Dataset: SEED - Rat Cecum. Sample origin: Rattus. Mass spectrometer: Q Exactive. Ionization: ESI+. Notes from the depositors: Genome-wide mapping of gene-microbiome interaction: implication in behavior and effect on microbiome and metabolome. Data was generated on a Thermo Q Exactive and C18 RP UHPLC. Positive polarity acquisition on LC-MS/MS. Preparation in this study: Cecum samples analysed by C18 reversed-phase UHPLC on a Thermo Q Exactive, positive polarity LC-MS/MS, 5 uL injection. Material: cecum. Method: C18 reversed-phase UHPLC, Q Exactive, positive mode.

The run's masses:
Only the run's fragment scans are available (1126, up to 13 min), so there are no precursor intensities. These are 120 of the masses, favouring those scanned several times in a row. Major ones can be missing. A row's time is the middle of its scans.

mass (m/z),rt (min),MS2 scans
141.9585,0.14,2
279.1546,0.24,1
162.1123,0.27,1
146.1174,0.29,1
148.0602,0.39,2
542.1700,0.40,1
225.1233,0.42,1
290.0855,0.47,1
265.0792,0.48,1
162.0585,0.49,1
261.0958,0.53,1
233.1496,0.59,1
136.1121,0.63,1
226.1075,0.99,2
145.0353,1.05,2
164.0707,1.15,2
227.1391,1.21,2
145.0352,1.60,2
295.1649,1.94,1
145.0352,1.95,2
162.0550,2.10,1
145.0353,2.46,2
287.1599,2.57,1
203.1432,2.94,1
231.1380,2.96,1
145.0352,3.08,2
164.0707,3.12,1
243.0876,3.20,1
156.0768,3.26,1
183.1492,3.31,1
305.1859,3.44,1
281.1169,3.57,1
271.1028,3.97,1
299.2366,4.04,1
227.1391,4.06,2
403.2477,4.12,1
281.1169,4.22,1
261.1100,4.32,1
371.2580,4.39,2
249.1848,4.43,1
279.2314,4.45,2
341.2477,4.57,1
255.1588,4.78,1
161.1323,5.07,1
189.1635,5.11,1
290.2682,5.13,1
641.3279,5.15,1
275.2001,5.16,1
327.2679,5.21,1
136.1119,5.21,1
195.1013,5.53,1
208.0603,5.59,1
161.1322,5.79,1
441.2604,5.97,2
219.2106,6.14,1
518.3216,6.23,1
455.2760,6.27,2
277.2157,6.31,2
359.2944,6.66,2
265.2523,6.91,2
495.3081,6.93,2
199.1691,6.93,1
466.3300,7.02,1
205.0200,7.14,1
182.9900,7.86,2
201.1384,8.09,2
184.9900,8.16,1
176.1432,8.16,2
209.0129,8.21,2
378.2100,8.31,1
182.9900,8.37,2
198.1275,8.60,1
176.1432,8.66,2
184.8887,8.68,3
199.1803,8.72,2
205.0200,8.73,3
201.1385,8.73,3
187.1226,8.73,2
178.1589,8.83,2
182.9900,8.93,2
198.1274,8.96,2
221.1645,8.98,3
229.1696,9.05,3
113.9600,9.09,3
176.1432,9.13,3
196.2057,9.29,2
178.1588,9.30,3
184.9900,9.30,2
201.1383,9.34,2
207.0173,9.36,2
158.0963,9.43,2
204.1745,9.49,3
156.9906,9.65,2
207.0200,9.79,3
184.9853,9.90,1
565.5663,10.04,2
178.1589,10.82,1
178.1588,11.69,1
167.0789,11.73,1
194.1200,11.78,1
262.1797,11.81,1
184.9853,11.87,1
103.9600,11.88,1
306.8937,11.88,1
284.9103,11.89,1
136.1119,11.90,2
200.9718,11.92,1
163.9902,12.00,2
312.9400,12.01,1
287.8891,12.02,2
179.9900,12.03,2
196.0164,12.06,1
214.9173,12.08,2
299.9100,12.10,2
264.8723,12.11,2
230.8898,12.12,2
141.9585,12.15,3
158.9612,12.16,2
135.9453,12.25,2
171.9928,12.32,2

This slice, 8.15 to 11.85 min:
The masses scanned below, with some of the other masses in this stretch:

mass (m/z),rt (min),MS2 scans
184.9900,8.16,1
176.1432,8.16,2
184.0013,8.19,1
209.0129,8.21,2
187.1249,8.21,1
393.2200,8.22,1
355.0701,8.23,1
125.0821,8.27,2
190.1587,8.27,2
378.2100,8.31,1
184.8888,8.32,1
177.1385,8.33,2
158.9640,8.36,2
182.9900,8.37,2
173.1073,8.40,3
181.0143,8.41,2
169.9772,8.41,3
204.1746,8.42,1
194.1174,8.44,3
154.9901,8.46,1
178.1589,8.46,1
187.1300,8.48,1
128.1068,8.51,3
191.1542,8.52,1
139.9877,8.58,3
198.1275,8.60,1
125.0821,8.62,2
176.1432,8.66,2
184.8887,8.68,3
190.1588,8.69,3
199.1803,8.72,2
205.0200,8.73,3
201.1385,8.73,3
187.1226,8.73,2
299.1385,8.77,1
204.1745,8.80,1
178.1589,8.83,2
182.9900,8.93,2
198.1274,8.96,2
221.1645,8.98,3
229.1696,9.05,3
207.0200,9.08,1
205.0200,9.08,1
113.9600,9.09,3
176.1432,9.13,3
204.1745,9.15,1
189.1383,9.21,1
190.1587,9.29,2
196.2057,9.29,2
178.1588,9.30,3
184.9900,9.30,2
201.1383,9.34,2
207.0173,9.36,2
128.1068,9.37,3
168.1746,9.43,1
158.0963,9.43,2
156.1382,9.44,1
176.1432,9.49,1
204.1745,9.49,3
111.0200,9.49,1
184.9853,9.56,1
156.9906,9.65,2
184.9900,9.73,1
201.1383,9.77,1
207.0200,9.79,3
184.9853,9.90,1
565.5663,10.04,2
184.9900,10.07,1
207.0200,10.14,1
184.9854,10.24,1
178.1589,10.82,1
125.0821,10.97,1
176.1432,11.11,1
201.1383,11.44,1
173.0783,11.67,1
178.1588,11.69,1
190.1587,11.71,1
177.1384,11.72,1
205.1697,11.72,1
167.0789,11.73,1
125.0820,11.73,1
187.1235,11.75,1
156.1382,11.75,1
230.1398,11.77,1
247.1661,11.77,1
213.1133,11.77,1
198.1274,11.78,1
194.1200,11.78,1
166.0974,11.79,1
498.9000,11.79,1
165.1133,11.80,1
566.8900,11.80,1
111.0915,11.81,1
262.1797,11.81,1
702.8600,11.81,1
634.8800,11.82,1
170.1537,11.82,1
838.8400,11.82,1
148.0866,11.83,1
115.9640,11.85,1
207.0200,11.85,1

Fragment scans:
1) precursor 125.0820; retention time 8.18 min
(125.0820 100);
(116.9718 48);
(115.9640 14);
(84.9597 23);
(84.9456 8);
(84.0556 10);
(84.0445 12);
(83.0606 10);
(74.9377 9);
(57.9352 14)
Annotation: Low-mass fragments fit 84.0556 C3H6N3+, 84.0445 C4H6NO+, 83.0606 C4H7N2+. No formula scored well. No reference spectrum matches.

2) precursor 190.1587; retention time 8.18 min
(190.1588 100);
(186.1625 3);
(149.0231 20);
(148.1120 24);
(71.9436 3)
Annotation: Mass differences fit C3H6 to 148.1120. Ion C13H20N+, likely [M+H]+ of C13H19N; structure open.

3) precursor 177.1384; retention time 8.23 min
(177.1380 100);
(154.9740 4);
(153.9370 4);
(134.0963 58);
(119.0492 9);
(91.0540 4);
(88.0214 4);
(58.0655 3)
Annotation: Ion C11H17N2+, likely [M+H]+ of C11H16N2; structure open.
Candidates for C11H16N2 [M+H]+, with the chance of each: 1-methyl-3-phenylpiperazine, CN1CCNC(c2ccccc2)C1: 0.15 | 1-(3-Methylphenyl)piperazine, Cc1cccc(N2CCNCC2)c1: 0.10 | 1-(4-methylphenyl)piperazine, Cc1ccc(N2CCNCC2)cc1: 0.03 | none of these: 0.72

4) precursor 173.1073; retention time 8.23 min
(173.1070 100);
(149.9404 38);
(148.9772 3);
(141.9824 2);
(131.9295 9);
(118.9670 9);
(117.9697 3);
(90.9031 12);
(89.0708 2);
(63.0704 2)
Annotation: Reads as inorganic or metal-containing ion.

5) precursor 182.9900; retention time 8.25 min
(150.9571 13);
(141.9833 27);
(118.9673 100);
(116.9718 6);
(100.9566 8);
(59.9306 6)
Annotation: Reads as inorganic or metal-containing ion.

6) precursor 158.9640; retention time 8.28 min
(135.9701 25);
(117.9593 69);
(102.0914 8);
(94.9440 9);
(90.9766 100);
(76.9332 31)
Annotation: Reads as salt cluster ion.

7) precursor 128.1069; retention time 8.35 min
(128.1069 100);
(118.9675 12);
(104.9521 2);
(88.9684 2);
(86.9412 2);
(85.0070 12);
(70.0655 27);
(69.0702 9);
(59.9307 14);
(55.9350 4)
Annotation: Ion formula C7H14NO+; adduct and structure open.

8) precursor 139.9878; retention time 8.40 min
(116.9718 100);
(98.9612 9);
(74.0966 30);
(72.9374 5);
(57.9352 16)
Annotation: Reads as inorganic or metal-containing ion.

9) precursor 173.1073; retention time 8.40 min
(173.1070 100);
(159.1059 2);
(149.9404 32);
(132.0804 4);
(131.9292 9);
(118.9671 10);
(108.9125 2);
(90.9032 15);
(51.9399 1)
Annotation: Reads as inorganic or metal-containing ion.

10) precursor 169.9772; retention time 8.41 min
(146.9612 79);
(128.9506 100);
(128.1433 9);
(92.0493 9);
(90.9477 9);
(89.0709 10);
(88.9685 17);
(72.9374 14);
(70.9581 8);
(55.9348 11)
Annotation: Reads as inorganic or metal-containing ion.

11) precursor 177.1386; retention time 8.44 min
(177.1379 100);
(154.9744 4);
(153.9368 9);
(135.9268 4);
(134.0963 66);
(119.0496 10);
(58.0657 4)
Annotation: Ion C11H17N2+, likely [M+H]+ of C11H16N2; structure open.
Candidates for C11H16N2 [M+H]+, with the chance of each: 1-(3-Methylphenyl)piperazine, Cc1cccc(N2CCNCC2)c1: 0.20 | 1-(4-methylphenyl)piperazine, Cc1ccc(N2CCNCC2)cc1: 0.05 | Ortho-Methylphenylpiperazine, Cc1ccccc1N1CCNCC1: 0.03 | 1-methyl-3-phenylpiperazine, CN1CCNC(c2ccccc2)C1: 0.03 | none of these: 0.69

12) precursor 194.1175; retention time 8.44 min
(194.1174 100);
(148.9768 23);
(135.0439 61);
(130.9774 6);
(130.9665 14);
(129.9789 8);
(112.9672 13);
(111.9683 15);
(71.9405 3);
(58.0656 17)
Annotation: Mass differences fit C3H9N to 135.0439. Ion C11H16NO2+, likely [M]+ of C11H16NO2; structure open.
Candidates for C11H16NO2 [M]+, with the chance of each: (4-carboxyphenyl)methyl-trimethylazanium, C[N+](C)(C)Cc1ccc(C(=O)O)cc1: 0.53 | none of these: 0.47

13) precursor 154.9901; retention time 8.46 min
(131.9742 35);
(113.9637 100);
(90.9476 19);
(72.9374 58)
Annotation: Reads as inorganic or metal-containing ion.

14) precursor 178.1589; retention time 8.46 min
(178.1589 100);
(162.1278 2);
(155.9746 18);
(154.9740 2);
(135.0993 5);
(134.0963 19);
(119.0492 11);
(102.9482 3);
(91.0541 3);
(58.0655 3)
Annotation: Assigned ions: 162.1278 C11H16N+, 134.0963 C9H12N+, 91.0541 C7H7+, 58.0655 C3H8N+. Tentative composition C12H20N+.

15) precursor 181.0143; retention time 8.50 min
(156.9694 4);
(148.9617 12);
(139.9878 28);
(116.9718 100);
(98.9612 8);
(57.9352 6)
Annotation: Reads as inorganic or metal-containing ion.

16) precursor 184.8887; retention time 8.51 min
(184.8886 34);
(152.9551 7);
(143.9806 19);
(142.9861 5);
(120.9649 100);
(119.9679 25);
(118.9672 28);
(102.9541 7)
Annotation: Reads as inorganic or metal-containing ion.

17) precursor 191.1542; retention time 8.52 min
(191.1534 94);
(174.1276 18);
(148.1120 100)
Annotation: Fragments: 174.1276 C12H16N+, 148.1120 C10H14N+. Ion C12H19N2+, likely [M+H]+ of C12H18N2; structure open.
Candidates for C12H18N2 [M+H]+, with the chance of each: 1-(3,4-dimethylphenyl)piperazine, Cc1ccc(N2CCNCC2)cc1C: 0.12 | 1-(2,3-dimethylphenyl)piperazine, Cc1cccc(N2CCNCC2)c1C: 0.10 | 1-(3,5-dimethylphenyl)piperazine, Cc1cc(C)cc(N2CCNCC2)c1: 0.08 | none of these: 0.70

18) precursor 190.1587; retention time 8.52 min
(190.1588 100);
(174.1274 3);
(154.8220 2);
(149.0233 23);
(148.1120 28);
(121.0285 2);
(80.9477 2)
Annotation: Ion formula C13H20N+; adduct and structure open.
Candidates for C13H19N [M+H]+, with the chance of each: 3,3-dimethyl-6-propan-2-yl-1,2-dihydroindole, CC(C)c1ccc2c(c1)NCC2(C)C: 0.04 | 2-methyl-8-propan-2-yl-1,2,3,4-tetrahydroquinoline, CC1CCc2cccc(C(C)C)c2N1: 0.04 | 3,3-dimethyl-7-propan-2-yl-1,2-dihydroindole, CC(C)c1cccc2c1NCC2(C)C: 0.04 | none of these: 0.88

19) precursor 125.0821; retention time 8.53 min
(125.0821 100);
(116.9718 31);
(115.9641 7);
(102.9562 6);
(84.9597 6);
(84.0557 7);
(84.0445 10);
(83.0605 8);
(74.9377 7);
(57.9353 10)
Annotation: Low-mass fragments fit 84.0557 C3H6N3+, 84.0445 C4H6NO+, 83.0605 C4H7N2+. No formula scored well. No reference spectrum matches.

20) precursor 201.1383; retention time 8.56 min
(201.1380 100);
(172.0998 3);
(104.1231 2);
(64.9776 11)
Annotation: Tentative composition C13H17N2+. A better scan would help confirm this.

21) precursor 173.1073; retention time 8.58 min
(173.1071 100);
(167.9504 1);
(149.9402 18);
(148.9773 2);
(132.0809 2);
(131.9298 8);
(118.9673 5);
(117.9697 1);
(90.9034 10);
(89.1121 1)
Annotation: Reads as inorganic or metal-containing ion.

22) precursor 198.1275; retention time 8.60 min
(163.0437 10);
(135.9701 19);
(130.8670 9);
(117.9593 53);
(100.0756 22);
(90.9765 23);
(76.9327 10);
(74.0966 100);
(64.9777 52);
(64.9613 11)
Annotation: Ion formula C14H16N+; adduct and structure open. A better scan would help confirm this. Some main peaks are unassigned, so the spectrum may be mixed.

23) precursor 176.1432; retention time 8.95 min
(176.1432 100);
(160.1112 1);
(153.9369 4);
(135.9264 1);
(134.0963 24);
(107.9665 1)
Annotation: Fragments: 160.1112 C11H14N+, 134.0963 C9H12N+. Ion formula C12H18N+; adduct and structure open.

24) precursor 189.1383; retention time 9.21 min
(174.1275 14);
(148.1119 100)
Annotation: Ion formula C12H17N2+; adduct and structure open.

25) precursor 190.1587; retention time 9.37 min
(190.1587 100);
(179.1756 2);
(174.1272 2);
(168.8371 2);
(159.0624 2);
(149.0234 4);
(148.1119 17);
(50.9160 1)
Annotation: Ion formula C13H20N+; adduct and structure open.
Candidates for C13H19N [M+H]+, with the chance of each: 3,3-dimethyl-6-propan-2-yl-1,2-dihydroindole, CC(C)c1ccc2c(c1)NCC2(C)C: 0.04 | 2-methyl-8-propan-2-yl-1,2,3,4-tetrahydroquinoline, CC1CCc2cccc(C(C)C)c2N1: 0.04 | 3,3-dimethyl-7-propan-2-yl-1,2-dihydroindole, CC(C)c1cccc2c1NCC2(C)C: 0.04 | none of these: 0.88

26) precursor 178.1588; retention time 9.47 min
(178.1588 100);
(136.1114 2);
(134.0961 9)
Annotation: Ion C12H20N+, likely [M+H]+ of C12H19N; structure open.

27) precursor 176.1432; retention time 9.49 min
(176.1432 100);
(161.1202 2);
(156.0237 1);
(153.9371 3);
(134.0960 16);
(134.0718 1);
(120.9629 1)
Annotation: Ion formula C12H18N+; adduct and structure open.

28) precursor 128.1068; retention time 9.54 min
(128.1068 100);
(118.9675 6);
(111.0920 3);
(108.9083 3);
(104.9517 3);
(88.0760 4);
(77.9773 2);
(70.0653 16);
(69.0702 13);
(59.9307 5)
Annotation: Ion formula C7H14NO+; adduct and structure open.
Candidates for C7H13NO [M+H]+, with the chance of each: 1-acetylpiperidine, CC(=O)N1CCCCC1: 0.13 | none of these: 0.87

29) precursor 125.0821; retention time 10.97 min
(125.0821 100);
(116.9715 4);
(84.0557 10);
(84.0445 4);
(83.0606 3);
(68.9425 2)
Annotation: Ion formula C5H9N4+; adduct and structure open.

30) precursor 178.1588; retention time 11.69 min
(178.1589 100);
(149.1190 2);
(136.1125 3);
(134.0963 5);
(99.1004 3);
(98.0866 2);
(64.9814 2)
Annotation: Peaks explained: 136.1125 C9H14N+, 134.0963 C9H12N+. Ion C12H20N+, likely [M+H]+ of C12H19N; structure open.
Candidates, with the chance of each: triethyl(phenyl)azanium, CC[N+](CC)(CC)c1ccccc1 as [M]+: 0.16 | 5-ethyl-N-methyl-2-propan-2-ylaniline, CCc1ccc(C(C)C)c(NC)c1 as [M+H]+: 0.07 | 3,4-dimethyl-6-[(E)-2-methylbut-1-enyl]-3,4-dihydropyridine, CCC(C)=CC1=CC(C)C(C)C=N1 as [M+H]+: 0.04 | none of these: 0.73

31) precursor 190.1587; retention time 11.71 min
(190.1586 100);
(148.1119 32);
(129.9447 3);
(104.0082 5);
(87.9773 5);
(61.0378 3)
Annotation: Ion formula C13H20N+; adduct and structure open.

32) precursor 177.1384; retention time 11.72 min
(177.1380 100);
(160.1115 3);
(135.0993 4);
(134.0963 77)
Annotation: Ion C11H17N2+, likely [M+H]+ of C11H16N2; structure open.
Candidates for C11H16N2 [M+H]+, with the chance of each: 1-(3-Methylphenyl)piperazine, Cc1cccc(N2CCNCC2)c1: 0.20 | 1-(4-methylphenyl)piperazine, Cc1ccc(N2CCNCC2)cc1: 0.05 | Ortho-Methylphenylpiperazine, Cc1ccccc1N1CCNCC1: 0.03 | 1-methyl-3-phenylpiperazine, CN1CCNC(c2ccccc2)C1: 0.03 | none of these: 0.69

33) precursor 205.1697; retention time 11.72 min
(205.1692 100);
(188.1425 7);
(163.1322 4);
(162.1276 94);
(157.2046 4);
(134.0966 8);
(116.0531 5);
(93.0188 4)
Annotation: Assigned product ions: 162.1276 C11H16N+, 134.0966 C9H12N+. Ion C13H21N2+, likely [M+H]+ of C13H20N2; structure open.

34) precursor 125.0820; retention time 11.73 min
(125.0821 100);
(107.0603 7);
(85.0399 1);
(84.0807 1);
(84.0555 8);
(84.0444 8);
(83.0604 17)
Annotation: Assigned product ions: 84.0555 C3H6N3+, 83.0604 C4H7N2+. Ion formula C5H9N4+; adduct and structure open.

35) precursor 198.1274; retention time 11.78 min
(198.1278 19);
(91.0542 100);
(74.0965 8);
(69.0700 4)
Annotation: Fragments: 91.0542 C7H7+, 69.0700 C5H9+. Ion formula C14H16N+; adduct and structure open. Class: Benzene and substituted derivatives.

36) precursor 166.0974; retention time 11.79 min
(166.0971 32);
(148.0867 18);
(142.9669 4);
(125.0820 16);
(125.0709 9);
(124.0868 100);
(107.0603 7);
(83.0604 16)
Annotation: Fragments: 148.0867 C8H10N3+, 124.0868 C6H10N3+, 83.0604 C4H7N2+. Ion C8H12N3O+, likely [M+H]+ of C8H11N3O; structure open.
Candidates for C8H11N3O [M+H]+, with the chance of each: N-(2,5-dimethylpyrimidin-4-yl)acetamide, CC(=O)Nc1nc(C)ncc1C (in silico): 0.09 | CC(=O)Nc1cnc(C)nc1C (in silico): 0.04 | CC(=O)Nc1nc(C)cnc1C (in silico): 0.04 | none of these: 0.83

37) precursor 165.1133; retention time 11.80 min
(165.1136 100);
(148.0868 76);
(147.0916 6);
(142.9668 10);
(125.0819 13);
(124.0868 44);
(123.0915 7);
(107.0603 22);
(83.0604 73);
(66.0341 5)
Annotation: Ion formula C8H13N4+; adduct and structure open.

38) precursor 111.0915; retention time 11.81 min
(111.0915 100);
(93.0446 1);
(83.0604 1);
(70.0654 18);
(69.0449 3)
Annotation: Ion formula C6H11N2+; adduct and structure open.

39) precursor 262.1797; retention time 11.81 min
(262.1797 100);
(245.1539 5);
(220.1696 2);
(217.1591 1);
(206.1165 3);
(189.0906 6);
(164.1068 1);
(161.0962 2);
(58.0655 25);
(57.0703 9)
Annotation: Ion formula C16H24NO2+; adduct and structure open.

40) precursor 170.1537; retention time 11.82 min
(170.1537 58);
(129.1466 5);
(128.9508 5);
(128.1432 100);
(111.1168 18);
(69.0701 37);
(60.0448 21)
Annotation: Ion formula C10H20NO+; adduct and structure open.

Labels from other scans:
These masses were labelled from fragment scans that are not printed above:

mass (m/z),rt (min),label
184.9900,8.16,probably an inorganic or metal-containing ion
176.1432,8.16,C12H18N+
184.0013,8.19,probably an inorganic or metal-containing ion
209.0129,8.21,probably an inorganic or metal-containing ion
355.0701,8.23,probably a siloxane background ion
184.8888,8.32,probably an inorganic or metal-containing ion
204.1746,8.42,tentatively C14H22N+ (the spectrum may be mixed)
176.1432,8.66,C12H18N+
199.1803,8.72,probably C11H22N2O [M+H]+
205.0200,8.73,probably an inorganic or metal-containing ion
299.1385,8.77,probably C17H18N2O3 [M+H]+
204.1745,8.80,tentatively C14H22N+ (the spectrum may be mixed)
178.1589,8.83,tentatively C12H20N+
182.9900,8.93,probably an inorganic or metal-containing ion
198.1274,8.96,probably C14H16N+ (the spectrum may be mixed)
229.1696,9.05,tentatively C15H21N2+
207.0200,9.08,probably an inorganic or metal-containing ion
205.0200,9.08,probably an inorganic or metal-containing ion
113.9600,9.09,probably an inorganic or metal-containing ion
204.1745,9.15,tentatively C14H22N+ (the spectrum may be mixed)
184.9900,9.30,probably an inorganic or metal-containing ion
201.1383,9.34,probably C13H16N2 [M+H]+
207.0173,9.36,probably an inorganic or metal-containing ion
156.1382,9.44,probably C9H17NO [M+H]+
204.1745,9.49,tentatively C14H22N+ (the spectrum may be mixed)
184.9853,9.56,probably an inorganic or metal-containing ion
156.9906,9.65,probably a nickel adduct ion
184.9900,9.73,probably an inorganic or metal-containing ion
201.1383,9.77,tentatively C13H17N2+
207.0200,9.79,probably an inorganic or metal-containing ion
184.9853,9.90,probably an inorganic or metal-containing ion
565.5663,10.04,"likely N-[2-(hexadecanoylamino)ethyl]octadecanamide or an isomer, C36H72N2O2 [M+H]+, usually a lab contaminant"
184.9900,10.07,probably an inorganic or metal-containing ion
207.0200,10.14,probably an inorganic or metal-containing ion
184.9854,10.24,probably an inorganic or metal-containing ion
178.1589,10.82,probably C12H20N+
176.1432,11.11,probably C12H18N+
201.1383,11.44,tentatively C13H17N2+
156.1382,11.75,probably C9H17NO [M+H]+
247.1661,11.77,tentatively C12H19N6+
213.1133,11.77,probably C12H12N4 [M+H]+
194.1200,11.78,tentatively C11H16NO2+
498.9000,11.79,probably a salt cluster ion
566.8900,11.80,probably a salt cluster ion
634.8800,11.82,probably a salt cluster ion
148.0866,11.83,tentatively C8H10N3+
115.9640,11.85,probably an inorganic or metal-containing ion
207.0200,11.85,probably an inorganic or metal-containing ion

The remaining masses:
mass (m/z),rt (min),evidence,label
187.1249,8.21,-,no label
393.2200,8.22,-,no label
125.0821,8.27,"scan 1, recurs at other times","no label (perhaps background, or a peak's tail)"
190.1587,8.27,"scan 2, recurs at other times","probably C13H19N [M+H]+ (perhaps background, or a peak's tail)"
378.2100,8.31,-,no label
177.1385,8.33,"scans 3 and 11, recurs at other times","probably C11H16N2 [M+H]+ (perhaps background, or a peak's tail)"
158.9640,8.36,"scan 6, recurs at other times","probably a salt cluster ion (perhaps background, or a peak's tail)"
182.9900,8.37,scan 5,probably an inorganic or metal-containing ion
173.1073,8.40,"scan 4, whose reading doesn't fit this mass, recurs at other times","no label (perhaps background, or a peak's tail)"
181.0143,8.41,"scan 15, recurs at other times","probably an inorganic or metal-containing ion (perhaps background, or a peak's tail)"
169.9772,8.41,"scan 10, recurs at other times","probably an inorganic or metal-containing ion (perhaps background, or a peak's tail)"
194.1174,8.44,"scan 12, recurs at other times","probably C11H16NO2 [M]+ (perhaps background, or a peak's tail)"
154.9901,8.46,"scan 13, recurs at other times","probably an inorganic or metal-containing ion (perhaps background, or a peak's tail)"
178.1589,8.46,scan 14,tentatively C12H20N+
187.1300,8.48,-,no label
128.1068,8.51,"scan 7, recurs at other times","probably C7H14NO+ (perhaps background, or a peak's tail)"
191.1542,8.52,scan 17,probably C12H18N2 [M+H]+
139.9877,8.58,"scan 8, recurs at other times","probably an inorganic or metal-containing ion (perhaps background, or a peak's tail)"
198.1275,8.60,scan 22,probably C14H16N+ (the spectrum may be mixed)
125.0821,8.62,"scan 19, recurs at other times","no label (perhaps background, or a peak's tail)"
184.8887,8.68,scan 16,probably an inorganic or metal-containing ion
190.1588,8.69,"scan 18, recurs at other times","C13H20N+ (perhaps background, or a peak's tail)"
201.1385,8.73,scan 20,tentatively C13H17N2+
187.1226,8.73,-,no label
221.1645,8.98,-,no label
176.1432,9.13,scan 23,C12H18N+
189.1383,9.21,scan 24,C12H17N2+
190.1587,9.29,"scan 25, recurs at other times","C13H20N+ (perhaps background, or a peak's tail)"
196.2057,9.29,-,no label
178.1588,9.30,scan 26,probably C12H19N [M+H]+
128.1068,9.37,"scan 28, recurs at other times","C7H14NO+ (perhaps background, or a peak's tail)"
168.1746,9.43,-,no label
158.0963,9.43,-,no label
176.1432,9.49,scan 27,C12H18N+
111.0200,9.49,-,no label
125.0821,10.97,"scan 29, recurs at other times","C5H9N4+ (perhaps background, or a peak's tail)"
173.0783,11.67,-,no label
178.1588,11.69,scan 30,probably C12H19N [M+H]+
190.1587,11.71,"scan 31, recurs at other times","C13H20N+ (perhaps background, or a peak's tail)"
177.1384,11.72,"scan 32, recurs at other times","probably C11H16N2 [M+H]+ (perhaps background, or a peak's tail)"
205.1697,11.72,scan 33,probably C13H20N2 [M+H]+
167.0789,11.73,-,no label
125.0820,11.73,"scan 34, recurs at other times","C5H9N4+ (perhaps background, or a peak's tail)"
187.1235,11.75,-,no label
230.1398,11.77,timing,probably [M+NH4]+ of the molecule that gives 213.1133 (C12H12N4)
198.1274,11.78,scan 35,C14H16N+
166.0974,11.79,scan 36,probably C8H11N3O [M+H]+
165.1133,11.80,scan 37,C8H13N4+
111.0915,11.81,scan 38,C6H11N2+
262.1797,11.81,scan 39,C16H24NO2+
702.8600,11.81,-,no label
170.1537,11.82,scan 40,C10H20NO+
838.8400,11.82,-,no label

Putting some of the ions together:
- At 11.77 min, 2 masses probably come from one molecule, C12H12N4: 213.1133 [M+H]+ and 230.1398 [M+NH4]+.